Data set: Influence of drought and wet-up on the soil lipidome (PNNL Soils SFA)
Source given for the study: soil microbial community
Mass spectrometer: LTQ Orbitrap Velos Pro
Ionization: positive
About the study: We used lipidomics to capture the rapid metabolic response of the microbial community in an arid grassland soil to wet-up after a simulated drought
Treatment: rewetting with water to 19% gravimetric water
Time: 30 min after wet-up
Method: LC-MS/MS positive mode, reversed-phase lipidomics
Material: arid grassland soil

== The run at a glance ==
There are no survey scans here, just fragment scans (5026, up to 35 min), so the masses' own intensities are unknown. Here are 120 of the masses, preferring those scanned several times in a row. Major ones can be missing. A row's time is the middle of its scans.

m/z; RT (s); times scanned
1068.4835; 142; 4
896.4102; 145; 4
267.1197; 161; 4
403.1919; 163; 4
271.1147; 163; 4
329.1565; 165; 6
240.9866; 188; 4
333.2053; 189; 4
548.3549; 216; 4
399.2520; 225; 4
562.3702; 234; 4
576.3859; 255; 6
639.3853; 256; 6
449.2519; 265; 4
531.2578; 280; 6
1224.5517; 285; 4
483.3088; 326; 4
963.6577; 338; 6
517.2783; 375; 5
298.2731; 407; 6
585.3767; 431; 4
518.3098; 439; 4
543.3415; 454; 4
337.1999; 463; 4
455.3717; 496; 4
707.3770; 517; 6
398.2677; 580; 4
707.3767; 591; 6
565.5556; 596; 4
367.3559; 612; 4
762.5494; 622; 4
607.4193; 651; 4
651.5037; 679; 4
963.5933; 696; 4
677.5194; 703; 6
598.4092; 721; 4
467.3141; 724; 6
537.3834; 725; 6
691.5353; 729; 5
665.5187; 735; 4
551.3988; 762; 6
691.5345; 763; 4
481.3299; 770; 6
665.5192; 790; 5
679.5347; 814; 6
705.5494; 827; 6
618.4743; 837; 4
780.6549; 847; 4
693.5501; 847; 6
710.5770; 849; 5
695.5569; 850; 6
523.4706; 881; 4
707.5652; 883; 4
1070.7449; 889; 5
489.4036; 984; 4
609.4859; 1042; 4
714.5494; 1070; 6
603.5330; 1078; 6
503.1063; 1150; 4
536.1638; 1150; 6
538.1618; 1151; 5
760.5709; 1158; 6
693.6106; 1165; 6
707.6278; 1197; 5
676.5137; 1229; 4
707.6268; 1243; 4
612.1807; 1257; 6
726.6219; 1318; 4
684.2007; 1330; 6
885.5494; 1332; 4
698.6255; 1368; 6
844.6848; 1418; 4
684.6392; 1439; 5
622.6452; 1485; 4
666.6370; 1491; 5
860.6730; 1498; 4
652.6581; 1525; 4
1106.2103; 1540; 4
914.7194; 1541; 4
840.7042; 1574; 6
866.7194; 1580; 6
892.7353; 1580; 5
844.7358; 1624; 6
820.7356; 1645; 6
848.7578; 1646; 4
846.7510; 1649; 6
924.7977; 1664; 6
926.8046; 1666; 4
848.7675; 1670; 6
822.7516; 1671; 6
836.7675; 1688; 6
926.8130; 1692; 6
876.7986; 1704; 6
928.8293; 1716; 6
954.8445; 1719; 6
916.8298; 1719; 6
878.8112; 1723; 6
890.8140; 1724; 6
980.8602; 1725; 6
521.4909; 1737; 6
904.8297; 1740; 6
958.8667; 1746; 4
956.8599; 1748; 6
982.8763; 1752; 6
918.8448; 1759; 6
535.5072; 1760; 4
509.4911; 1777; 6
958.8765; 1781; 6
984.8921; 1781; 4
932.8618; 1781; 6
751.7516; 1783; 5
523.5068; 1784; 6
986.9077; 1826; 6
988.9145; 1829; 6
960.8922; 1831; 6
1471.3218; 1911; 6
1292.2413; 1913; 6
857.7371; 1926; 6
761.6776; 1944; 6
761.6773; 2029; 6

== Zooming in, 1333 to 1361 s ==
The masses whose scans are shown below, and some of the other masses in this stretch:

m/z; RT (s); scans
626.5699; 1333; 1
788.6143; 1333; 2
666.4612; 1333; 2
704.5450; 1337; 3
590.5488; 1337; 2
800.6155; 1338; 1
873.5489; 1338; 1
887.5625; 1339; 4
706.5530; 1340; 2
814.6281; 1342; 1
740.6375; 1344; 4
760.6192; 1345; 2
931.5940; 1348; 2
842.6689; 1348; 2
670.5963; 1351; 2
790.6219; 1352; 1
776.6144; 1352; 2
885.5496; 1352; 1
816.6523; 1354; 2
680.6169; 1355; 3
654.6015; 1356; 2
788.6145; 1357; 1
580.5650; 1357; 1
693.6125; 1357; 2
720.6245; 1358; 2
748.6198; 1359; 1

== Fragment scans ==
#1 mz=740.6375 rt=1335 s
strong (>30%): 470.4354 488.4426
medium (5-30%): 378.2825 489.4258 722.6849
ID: Best ion formula, uncertain: C44H86NO7+. A better scan would help confirm this.
Peak formulas, by exact mass:
378.2825 C19H40NO6+

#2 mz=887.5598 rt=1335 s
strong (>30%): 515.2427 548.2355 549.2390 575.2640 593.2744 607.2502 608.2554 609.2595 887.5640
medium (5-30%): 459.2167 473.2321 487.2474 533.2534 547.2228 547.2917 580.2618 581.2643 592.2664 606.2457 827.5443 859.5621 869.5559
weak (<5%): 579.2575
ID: Best ion formula, uncertain: C55H73N4O6+. The selected precursor is its M+2 isotope peak.

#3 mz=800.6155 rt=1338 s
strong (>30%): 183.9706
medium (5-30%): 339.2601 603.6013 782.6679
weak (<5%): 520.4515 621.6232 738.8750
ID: Best ion formula, uncertain: C45H87NO8P+. A better scan would help confirm this. Some main peaks are unassigned, so the spectrum may be mixed.

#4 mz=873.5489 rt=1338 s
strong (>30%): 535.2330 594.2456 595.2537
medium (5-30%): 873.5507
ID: C54H73N4O6+; most likely C54H72N4O6 as [M+H]+. No structure assigned.
Peak formulas, by exact mass:
535.2330 C32H31N4O4+
594.2456 C34H34N4O6+•
595.2537 C34H35N4O6+
873.5507 C54H73N4O6+ precursor

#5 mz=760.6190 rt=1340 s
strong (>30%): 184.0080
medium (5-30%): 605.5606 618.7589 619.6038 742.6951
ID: Best ion formula, uncertain: C43H87NO7P+. A better scan would help confirm this.

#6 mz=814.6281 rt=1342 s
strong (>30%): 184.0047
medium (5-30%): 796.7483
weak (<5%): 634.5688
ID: Best ion formula, uncertain: C46H89NO8P+.

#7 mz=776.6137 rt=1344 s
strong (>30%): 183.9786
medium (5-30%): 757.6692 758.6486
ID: Best ion formula, uncertain: C43H87NO8P+. A better scan would help confirm this.

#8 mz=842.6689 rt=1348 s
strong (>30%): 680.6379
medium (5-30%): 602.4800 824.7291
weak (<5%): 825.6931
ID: Best ion formula, uncertain: C48H92NO10+. A better scan would help confirm this.

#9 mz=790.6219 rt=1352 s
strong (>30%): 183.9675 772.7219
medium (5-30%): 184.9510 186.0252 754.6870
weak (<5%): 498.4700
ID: Best ion formula, uncertain: C44H87NO8P+. The selected precursor is its M+2 isotope peak.

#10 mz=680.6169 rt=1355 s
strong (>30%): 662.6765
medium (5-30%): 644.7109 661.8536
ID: Composition C42H82NO5+; not identified further. A better scan would help confirm this. Some main peaks are unassigned, so the spectrum may be mixed.

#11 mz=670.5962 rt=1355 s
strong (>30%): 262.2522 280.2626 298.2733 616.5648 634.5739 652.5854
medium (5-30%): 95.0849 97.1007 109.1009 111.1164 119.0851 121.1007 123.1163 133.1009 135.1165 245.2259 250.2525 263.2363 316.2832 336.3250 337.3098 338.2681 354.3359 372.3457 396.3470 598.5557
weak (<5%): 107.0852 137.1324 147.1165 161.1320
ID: Tentatively the lipid Cer 40:1;O5 (C40H79NO6, [M+H]+).
Peak formulas, by exact mass:
95.0849 C7H11+
97.1007 C7H13+
107.0852 C8H11+
109.1009 C8H13+
111.1164 C8H15+
119.0851 C9H11+
121.1007 C9H13+
123.1163 C9H15+
133.1009 C10H13+
135.1165 C10H15+
137.1324 C10H17+
147.1165 C11H15+
161.1320 C12H17+
245.2259 C18H29+
250.2525 C17H32N+
262.2522 C18H32N+
263.2363 C18H31O+
280.2626 C18H34NO+
298.2733 C18H36NO2+
316.2832 C18H38NO3+
336.3250 C22H42NO+
337.3098 C22H41O2+
338.2681 C20H36NO3+
354.3359 C22H44NO2+
372.3457 C22H46NO3+
396.3470 C24H46NO3+
598.5557 C40H72NO2+
616.5648 C40H74NO3+ (3 H2O lost)
634.5739 C40H76NO4+ (2 H2O lost)
652.5854 C40H78NO5+ (H2O lost)

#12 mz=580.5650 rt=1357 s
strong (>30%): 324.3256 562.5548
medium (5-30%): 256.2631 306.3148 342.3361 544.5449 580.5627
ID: Tentatively the lipid Cer 37:1;O2 (C37H73NO3, [M+H]+).
Peak formulas, by exact mass:
256.2631 C16H34NO+
306.3148 C21H40N+
324.3256 C21H42NO+
342.3361 C21H44NO2+
544.5449 C37H70NO+ (2 H2O lost)
562.5548 C37H72NO2+ (H2O lost)
580.5627 C37H74NO3+ precursor

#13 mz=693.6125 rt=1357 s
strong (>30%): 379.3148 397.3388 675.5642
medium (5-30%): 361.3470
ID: Composition C42H81N2O5+; not identified further. A better scan would help confirm this.

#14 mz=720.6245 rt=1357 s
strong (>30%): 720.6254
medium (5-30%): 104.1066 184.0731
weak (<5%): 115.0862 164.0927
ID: Tentatively the lipid LPC O-33:0 (C41H86NO6P, [M+H]+).
Peak formulas, by exact mass:
104.1066 C5H14NO+
184.0731 C5H15NO4P+
720.6254 C41H87NO6P+ precursor

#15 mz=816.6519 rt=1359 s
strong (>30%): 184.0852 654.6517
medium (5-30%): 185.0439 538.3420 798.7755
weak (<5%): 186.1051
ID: C46H90NO10+; most likely C46H89NO10 as [M+H]+. No structure assigned. A better scan would help confirm this.
Peak formulas, by exact mass:
185.0439 C8H9O5+

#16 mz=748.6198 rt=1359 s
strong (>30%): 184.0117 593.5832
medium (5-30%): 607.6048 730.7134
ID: Composition C42H87NO7P+; not identified further. A better scan would help confirm this.
Peak formulas, by exact mass:
593.5832 C39H77O3+ (C3H10NO4P lost)

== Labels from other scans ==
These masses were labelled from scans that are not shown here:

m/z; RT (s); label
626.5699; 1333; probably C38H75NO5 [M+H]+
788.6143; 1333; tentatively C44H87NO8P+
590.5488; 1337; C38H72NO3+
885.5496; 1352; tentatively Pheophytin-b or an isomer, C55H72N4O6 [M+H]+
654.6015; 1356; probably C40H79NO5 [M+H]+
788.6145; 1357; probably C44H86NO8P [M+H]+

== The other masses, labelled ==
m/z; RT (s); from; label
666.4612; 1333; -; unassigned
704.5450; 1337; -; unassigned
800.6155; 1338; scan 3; tentatively C45H87NO8P+ (the spectrum may be mixed)
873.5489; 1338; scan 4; probably C54H72N4O6 [M+H]+
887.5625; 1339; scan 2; perhaps an isotope peak of C55H73N4O6+
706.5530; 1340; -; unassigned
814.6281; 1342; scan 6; tentatively C46H89NO8P+
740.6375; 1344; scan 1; tentatively C44H86NO7+
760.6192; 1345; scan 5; tentatively C43H87NO7P+
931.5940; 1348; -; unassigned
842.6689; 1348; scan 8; tentatively C48H92NO10+
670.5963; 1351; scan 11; tentatively Cer 40:1;O5, C40H79NO6 [M+H]+
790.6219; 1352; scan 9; perhaps an isotope peak of C44H87NO8P+
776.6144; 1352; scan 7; tentatively C43H87NO8P+
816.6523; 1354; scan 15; probably C46H89NO10 [M+H]+
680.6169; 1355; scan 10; probably C42H82NO5+ (the spectrum may be mixed)
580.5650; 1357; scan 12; tentatively Cer 37:1;O2, C37H73NO3 [M+H]+
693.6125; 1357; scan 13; probably C42H81N2O5+
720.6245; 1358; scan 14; tentatively LPC O-33:0, C41H86NO6P [M+H]+
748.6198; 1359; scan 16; probably C42H87NO7P+